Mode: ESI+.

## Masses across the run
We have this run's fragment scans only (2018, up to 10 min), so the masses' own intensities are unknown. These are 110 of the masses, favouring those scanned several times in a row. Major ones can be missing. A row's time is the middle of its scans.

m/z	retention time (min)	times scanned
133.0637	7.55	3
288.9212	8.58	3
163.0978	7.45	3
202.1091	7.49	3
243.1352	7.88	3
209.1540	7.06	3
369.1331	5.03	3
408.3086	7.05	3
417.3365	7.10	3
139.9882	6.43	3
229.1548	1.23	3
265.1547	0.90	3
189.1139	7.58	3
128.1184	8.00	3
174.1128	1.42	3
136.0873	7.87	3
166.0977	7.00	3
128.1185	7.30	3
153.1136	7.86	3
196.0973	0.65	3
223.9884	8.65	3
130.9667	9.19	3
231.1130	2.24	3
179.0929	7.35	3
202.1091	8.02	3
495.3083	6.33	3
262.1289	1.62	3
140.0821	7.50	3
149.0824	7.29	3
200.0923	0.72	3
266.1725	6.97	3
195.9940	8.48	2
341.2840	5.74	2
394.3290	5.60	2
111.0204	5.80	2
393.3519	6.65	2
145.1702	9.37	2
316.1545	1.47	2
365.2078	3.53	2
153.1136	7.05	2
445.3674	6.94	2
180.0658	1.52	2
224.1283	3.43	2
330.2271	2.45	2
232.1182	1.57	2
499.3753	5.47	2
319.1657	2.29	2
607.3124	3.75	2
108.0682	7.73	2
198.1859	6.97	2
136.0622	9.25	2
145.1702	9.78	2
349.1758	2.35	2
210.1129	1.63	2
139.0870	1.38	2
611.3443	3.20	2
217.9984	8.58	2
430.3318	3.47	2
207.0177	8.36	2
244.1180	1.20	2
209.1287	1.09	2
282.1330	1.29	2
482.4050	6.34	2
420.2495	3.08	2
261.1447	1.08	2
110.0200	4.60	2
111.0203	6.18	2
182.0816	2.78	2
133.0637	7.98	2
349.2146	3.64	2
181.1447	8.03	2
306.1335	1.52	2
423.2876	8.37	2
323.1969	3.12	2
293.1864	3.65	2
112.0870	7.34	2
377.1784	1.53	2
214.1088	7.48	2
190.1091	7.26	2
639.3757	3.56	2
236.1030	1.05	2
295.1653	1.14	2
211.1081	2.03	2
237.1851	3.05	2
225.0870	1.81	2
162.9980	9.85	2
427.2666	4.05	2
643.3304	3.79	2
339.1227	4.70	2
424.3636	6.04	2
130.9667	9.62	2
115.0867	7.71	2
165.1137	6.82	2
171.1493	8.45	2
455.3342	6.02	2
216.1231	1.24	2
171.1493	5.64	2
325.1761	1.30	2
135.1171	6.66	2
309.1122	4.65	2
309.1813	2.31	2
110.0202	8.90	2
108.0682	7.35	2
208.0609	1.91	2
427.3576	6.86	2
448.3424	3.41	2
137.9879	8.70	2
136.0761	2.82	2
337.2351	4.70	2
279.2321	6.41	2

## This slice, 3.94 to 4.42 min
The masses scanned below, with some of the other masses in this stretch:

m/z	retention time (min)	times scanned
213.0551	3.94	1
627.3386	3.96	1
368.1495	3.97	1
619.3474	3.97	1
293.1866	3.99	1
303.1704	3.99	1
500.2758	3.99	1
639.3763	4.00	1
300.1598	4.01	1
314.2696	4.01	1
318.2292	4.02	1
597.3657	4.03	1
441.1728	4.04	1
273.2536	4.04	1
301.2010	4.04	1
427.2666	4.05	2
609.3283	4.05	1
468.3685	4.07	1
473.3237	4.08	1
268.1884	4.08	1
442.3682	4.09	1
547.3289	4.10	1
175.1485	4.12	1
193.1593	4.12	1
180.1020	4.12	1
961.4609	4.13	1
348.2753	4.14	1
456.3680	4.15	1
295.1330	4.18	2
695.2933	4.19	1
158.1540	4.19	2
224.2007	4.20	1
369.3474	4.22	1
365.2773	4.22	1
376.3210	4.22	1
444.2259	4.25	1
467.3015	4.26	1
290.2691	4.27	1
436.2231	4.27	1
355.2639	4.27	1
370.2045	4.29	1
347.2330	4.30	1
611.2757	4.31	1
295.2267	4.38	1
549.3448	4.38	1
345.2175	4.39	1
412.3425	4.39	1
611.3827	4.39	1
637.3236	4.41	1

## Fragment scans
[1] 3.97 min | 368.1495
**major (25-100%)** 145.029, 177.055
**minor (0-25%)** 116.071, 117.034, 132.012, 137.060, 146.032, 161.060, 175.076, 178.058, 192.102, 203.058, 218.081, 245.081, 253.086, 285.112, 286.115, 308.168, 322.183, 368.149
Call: C21H22NO5+; most likely C21H21NO5 as [M+H]+. No structure assigned.
Annotated peaks:
137.060: C8H9O2+
145.029: C9H5O2+
161.060: C10H9O2+
177.055: C10H9O3+
218.081: C12H12NO3+
285.112: C17H17O4+
368.149: precursor

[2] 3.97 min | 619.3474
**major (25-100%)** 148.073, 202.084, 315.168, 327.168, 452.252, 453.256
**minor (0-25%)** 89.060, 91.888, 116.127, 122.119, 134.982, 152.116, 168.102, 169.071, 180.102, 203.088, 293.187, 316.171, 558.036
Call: [M+Na]+ of C33H48N4O6, probably Stercobilinogen, CCC1C(=O)NC(Cc2[nH]c(Cc3[nH]c(CC4NC(=O)C(C)C4CC)c(C)c3CCC(=O)O)c(CCC(=O)O)c2C)C1C.
Candidates for C33H48N4O6 [M+Na]+, with the chance of each:
0.70 Stercobilinogen, CCC1C(=O)NC(Cc2[nH]c(Cc3[nH]c(CC4NC(=O)C(C)C4CC)c(C)c3CCC(=O)O)c(CCC(=O)O)c2C)C1C
0.30 none of these
Annotated peaks:
148.073: C7H11NNaO+
152.116: C6H15N3Na+
168.102: C9H14NO2+
169.071: C5H13O6+
180.102: C10H14NO2+
202.084: C10H13NNaO2+
293.187: C16H25N2O3+
452.252: C24H35N3NaO4+

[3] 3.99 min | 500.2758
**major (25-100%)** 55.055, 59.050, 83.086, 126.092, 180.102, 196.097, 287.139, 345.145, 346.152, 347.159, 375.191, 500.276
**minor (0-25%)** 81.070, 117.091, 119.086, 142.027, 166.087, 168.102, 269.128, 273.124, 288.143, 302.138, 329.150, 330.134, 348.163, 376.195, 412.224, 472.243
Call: Tentative composition C27H38N3O6+.
Annotated peaks:
55.055: C4H7+
59.050: C3H7O+
81.070: C6H9+
83.086: C6H11+
117.091: C6H13O2+
119.086: C9H11+
126.092: C7H12NO+
142.027: C6H6O4+•
166.087: C9H12NO2+
168.102: C9H14NO2+
180.102: C10H14NO2+
196.097: C10H14NO3+
269.128: C16H17N2O2+
273.124: C15H17N2O3+
287.139: C16H19N2O3+
329.150: C18H21N2O4+
330.134: C18H20NO5+
345.145: C18H21N2O5+
346.152: C18H22N2O5+•
347.159: C18H23N2O5+
375.191: C20H27N2O5+
412.224: C23H30N3O4+
472.243: C25H34N3O6+
500.276: precursor

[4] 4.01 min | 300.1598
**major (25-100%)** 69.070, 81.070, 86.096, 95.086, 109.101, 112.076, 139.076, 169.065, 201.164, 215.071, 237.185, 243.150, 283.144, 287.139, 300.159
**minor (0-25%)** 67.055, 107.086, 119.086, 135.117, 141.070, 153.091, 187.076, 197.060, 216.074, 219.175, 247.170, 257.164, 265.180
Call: Tentative composition C18H22NO3+.
Candidates, with the chance of each:
0.10 O=C(C=CC=CC=Cc1ccc(O)c(O)c1)N1CCCCC1 as [M+H]+
0.03 4-Nitroestra-1,3,5(10)-triene-3,17beta-diol, CC12CCC3c4ccc(O)c([N+](=O)[O-])c4CCC3C1CCC2O as [M+H-H2O]+
0.03 O=C(CC=CC=Cc1ccc2c(c1)OCO2)N1CCCCC1 as [M+H]+
0.84 none of these
Annotated peaks:
67.055: C5H7+
69.070: C5H9+
81.070: C6H9+
86.096: C5H12N+
95.086: C7H11+
107.086: C8H11+
109.101: C8H13+
112.076: C6H10NO+
119.086: C9H11+
135.117: C10H15+
139.076: C8H11O2+
141.070: C11H9+
153.091: C9H13O2+
169.065: C12H9O+
187.076: C12H11O2+
197.060: C13H9O2+
201.164: C15H21+
215.071: C13H11O3+
300.159: precursor

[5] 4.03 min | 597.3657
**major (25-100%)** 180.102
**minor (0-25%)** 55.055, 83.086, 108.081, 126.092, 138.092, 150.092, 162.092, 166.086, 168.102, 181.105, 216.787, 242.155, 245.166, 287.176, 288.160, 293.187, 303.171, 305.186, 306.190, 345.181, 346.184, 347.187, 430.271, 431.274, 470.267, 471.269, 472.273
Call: Elutes with scan 2, and the two masses fit one molecule, C33H48N4O6, as [M+Na]+ there and [M+H]+ here. [M+H]+ of C33H48N4O6; best candidate, uncertain: Stercobilinogen, CCC1C(=O)NC(Cc2[nH]c(Cc3[nH]c(CC4NC(=O)C(C)C4CC)c(C)c3CCC(=O)O)c(CCC(=O)O)c2C)C1C. Likely class: Tetrapyrroles and derivatives.
Candidates for C33H48N4O6 [M+H]+, with the chance of each:
0.59 Stercobilinogen, CCC1C(=O)NC(Cc2[nH]c(Cc3[nH]c(CC4NC(=O)C(C)C4CC)c(C)c3CCC(=O)O)c(CCC(=O)O)c2C)C1C
0.41 none of these
Annotated peaks:
55.055: C4H7+
83.086: C6H11+
126.092: C7H12NO+
166.086: C9H12NO2+
168.102: C9H14NO2+
180.102: C10H14NO2+
245.166: C15H21N2O+
287.176: C17H23N2O2+
288.160: C17H22NO3+
293.187: C16H25N2O3+
305.186: C17H25N2O3+
345.181: C19H25N2O4+
346.184: C14H26N4O6+•
430.271: C24H36N3O4+

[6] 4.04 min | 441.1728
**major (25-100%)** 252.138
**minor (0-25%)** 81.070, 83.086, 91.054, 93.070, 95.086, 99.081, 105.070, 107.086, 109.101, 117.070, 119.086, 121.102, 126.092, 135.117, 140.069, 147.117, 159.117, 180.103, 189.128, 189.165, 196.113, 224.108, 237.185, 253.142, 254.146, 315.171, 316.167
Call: Tentative composition C19H30NaO10+. The call may need more than this one scan.

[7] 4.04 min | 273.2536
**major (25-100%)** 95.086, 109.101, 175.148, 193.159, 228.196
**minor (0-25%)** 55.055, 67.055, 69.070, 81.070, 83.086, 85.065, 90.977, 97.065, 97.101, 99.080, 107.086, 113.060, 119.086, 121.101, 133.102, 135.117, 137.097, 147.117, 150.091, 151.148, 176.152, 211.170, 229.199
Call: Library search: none. Tentative formulas, best first: C15H33N2O2+ 0.15. Losses from the precursor: C2H7N to 228.196. Fragments with one fitting formula: 151.148 C11H19+, 109.101 C8H13+, 99.080 C6H11O+, 97.101 C7H13+, 95.086 C7H11+, 85.065 C5H9O+, 83.086 C6H11+, 81.070 C6H9+, 69.070 C5H9+, 67.055 C5H7+, 55.055 C4H7+.

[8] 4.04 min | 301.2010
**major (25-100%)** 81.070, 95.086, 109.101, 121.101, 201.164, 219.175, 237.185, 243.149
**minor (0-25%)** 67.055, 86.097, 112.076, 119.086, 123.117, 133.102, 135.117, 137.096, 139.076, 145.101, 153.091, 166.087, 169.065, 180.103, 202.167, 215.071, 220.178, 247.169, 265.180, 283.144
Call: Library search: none. No formula scored well. Losses from the precursor: 2 H2O to 265.180, CH2O2 + H2O to 237.185. Fragments with one fitting formula: 153.091 C9H13O2+, 139.076 C8H11O2+, 137.096 C9H13O+, 135.117 C10H15+, 123.117 C9H15+, 121.101 C9H13+, 112.076 C6H10NO+, 109.101 C8H13+, 95.086 C7H11+, 86.097 C5H12N+, 81.070 C6H9+, 67.055 C5H7+.

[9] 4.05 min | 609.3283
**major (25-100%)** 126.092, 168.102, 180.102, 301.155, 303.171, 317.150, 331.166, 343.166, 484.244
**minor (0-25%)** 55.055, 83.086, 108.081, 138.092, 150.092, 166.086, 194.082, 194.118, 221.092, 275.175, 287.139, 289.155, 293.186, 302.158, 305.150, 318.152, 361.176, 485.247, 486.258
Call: C33H45N4O7+; most likely C33H44N4O7 as [M+H]+. No structure assigned. Likely class: Tetrapyrroles and derivatives.
Annotated peaks:
55.055: C4H7+
83.086: C6H11+
108.081: C7H10N+
126.092: C7H12NO+
138.092: C8H12NO+
150.092: C9H12NO+
166.086: C9H12NO2+
168.102: C9H14NO2+
180.102: C10H14NO2+
194.082: C10H12NO3+
194.118: C11H16NO2+
221.092: C11H13N2O3+
275.175: C16H23N2O2+
287.139: C16H19N2O3+
289.155: C16H21N2O3+
293.186: C16H25N2O3+
301.155: C17H21N2O3+
303.171: C17H23N2O3+
305.150: C16H21N2O4+
317.150: C17H21N2O4+
331.166: C18H23N2O4+
343.166: C19H23N2O4+
361.176: C19H25N2O5+
484.244: C26H34N3O6+

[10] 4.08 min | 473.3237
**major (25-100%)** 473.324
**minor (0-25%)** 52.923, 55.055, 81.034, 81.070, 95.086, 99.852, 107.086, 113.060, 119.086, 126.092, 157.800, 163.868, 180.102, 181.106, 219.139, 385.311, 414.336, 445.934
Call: Ion formula C27H46NaO5+; adduct and structure open. Another ion of the same compound would help confirm this.

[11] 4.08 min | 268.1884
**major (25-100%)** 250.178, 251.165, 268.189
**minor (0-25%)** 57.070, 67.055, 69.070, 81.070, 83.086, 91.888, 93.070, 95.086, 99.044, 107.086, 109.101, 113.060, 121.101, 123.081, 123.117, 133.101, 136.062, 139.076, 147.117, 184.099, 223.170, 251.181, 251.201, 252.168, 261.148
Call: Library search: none. No formula scored well. Losses from the precursor: H2O to 250.178. Fragments with one fitting formula: 83.086 C6H11+, 69.070 C5H9+, 67.055 C5H7+.

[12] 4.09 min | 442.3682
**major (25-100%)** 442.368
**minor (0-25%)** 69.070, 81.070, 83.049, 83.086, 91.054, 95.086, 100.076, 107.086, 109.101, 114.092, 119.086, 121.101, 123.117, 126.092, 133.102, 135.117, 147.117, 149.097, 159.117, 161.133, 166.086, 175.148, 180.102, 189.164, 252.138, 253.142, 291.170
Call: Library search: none. No formula scored well. Fragments with one fitting formula: 161.133 C12H17+, 159.117 C12H15+, 149.097 C10H13O+, 147.117 C11H15+, 135.117 C10H15+, 133.102 C10H13+, 126.092 C7H12NO+, 123.117 C9H15+, 121.101 C9H13+, 119.086 C9H11+, 114.092 C6H12NO+, 109.101 C8H13+, 107.086 C8H11+, 100.076 C5H10NO+, 95.086 C7H11+, 91.054 C7H7+, 83.086 C6H11+, 83.049 C5H7O+, 81.070 C6H9+, 69.070 C5H9+.

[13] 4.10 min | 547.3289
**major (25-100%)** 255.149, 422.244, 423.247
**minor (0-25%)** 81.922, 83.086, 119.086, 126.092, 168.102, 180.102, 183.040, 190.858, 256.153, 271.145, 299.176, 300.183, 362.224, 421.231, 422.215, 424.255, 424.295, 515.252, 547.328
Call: C32H43N4O4+; most likely C32H42N4O4 as [M+H]+. No structure assigned.
Annotated peaks:
83.086: C6H11+
126.092: C7H12NO+
180.102: C10H14NO2+
255.149: C16H19N2O+
271.145: C16H19N2O2+
299.176: C18H23N2O2+
422.244: C25H32N3O3+
547.328: precursor

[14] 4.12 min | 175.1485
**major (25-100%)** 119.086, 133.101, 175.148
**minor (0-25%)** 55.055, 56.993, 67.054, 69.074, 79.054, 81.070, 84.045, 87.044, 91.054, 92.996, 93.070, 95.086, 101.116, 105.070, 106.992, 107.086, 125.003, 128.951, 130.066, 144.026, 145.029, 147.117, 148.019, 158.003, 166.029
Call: Tentative composition C13H19+. Possibly formed in the source.
Annotated peaks:
55.055: C4H7+
67.054: C5H7+
79.054: C6H7+
81.070: C6H9+
91.054: C7H7+
93.070: C7H9+
95.086: C7H11+
105.070: C8H9+
107.086: C8H11+
119.086: C9H11+
133.101: C10H13+
147.117: C11H15+
175.148: precursor

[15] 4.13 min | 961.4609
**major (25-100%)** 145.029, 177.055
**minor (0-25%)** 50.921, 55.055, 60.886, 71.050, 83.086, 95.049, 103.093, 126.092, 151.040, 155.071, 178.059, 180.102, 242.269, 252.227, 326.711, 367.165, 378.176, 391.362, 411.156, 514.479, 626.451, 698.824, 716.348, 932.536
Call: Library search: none. No formula scored well. Fragments with one fitting formula: 155.071 C8H11O3+, 126.092 C7H12NO+.

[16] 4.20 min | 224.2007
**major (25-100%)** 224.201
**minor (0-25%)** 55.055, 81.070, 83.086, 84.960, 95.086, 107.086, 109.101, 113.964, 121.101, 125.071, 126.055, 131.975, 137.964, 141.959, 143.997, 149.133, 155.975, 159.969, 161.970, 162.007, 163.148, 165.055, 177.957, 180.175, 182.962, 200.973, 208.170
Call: C14H26NO+; most likely C14H25NO as [M+H]+. No structure assigned.

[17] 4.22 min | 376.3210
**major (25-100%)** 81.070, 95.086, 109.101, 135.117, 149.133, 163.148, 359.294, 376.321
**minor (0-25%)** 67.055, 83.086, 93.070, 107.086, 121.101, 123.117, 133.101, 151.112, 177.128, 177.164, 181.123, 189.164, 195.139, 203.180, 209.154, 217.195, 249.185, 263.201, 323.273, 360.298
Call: Ion formula C24H42NO2+; adduct and structure open.
Annotated peaks:
67.055: C5H7+
81.070: C6H9+
83.086: C6H11+
93.070: C7H9+
95.086: C7H11+
107.086: C8H11+
109.101: C8H13+
121.101: C9H13+
123.117: C9H15+
133.101: C10H13+
135.117: C10H15+
149.133: C11H17+
151.112: C10H15O+
163.148: C12H19+
177.128: C12H17O+
177.164: C13H21+
181.123: C11H17O2+
189.164: C14H21+
195.139: C12H19O2+
203.180: C15H23+
209.154: C13H21O2+
217.195: C16H25+
249.185: C16H25O2+
263.201: C17H27O2+
323.273: C24H35+
359.294: C24H39O2+
376.321: precursor

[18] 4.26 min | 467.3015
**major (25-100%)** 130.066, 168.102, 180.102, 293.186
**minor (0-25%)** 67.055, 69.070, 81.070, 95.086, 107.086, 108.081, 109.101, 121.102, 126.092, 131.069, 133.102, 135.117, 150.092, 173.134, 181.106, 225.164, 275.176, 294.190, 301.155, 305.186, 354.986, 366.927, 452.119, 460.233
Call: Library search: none. Tentative formulas, best first: C27H39N4O3+ 0.42. Fragments with one fitting formula: 130.066 C9H8N+.

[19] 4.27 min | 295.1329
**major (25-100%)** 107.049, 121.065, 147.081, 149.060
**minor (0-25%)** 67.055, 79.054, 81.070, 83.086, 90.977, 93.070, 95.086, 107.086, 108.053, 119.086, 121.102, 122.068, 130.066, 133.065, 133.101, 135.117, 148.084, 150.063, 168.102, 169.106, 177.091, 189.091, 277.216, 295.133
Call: Ion formula C19H19O3+; adduct and structure open.
Annotated peaks:
93.070: C7H9+
107.049: C7H7O+
121.065: C8H9O+
133.065: C9H9O+
147.081: C10H11O+
149.060: C9H9O2+
295.133: precursor

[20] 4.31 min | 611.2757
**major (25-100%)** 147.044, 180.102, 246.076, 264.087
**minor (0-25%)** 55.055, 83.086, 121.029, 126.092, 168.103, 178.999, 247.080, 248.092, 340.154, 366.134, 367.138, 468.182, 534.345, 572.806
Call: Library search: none. Tentative formulas, best first: C31H44N2NaO7S+ 0.14. Fragments with one fitting formula: 168.103 C9H14NO2+, 126.092 C7H12NO+, 83.086 C6H11+, 55.055 C4H7+.

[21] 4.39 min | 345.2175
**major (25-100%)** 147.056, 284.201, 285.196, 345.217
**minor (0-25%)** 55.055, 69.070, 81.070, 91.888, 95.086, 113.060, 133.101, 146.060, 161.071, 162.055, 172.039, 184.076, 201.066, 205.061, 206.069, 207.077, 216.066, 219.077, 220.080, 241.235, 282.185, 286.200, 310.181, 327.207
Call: C20H29N2O3+; most likely C20H28N2O3 as [M+H]+. No structure assigned.
Annotated peaks:
81.070: C6H9+
95.086: C7H11+
146.060: C9H8NO+
147.056: C8H7N2O+
161.071: C9H9N2O+
162.055: C9H8NO2+
172.039: C10H6NO2+
201.066: C11H9N2O2+
205.061: C10H9N2O3+
206.069: C10H10N2O3+•
207.077: C10H11N2O3+
216.066: C12H10NO3+
219.077: C11H11N2O3+
284.201: C19H26NO+
285.196: C18H25N2O+
345.217: precursor

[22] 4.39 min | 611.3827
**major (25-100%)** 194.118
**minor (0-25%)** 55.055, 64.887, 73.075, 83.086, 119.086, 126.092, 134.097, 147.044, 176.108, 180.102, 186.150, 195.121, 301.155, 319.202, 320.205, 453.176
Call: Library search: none. No formula scored well. Fragments with one fitting formula: 134.097 C9H12N+, 126.092 C7H12NO+.

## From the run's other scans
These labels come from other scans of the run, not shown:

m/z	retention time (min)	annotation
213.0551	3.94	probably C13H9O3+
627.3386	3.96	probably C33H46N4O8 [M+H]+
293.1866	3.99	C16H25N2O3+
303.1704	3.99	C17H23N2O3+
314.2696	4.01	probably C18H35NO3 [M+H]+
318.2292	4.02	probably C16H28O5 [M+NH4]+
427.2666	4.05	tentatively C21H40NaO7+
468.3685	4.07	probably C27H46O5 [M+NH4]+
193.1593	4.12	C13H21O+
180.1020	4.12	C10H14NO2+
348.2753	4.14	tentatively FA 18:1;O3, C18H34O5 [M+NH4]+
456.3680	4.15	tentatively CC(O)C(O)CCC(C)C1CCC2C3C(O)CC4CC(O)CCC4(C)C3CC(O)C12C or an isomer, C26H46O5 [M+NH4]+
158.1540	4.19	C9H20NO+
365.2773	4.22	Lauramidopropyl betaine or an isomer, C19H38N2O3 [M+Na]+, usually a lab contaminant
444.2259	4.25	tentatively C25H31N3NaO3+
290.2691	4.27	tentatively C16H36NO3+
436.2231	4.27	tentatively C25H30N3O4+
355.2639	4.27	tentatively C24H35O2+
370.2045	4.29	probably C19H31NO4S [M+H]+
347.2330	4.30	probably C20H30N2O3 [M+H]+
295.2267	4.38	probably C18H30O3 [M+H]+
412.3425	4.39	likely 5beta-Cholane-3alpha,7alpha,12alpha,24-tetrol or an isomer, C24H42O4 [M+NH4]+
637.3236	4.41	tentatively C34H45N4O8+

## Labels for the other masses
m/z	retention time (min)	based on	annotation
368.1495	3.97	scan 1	probably C21H21NO5 [M+H]+
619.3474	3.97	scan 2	likely Stercobilinogen, C33H48N4O6 [M+Na]+
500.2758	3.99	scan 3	tentatively C27H38N3O6+
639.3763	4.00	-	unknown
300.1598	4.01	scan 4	tentatively C18H22NO3+
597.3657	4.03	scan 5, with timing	probably [M+H]+ of the molecule that gives 619.3474 (likely Stercobilinogen)
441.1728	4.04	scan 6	tentatively C19H30NaO10+
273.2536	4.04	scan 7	unknown
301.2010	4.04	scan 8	unknown
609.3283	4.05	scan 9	probably C33H44N4O7 [M+H]+
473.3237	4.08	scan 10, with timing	probably [M+Na]+ of the molecule that gives 468.3685 (C27H46O5)
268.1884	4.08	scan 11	unknown
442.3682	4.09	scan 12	unknown
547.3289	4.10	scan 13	probably C32H42N4O4 [M+H]+
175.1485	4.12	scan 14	tentatively C13H19+
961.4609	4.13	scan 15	unknown
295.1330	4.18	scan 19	C19H19O3+
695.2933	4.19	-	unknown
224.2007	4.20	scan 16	probably C14H25NO [M+H]+
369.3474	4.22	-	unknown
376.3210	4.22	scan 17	C24H42NO2+
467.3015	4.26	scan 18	unknown
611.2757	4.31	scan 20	unknown
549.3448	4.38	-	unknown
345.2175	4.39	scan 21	probably C20H28N2O3 [M+H]+
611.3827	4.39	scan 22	unknown

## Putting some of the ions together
- At 3.97 min, 2 masses probably come from one molecule, likely Stercobilinogen (C33H48N4O6): 619.3474 [M+Na]+ and 597.3657 [M+H]+.
- At 4.07 min, 2 masses probably come from one molecule, C27H46O5: 468.3685 [M+NH4]+ and 473.3237 [M+Na]+.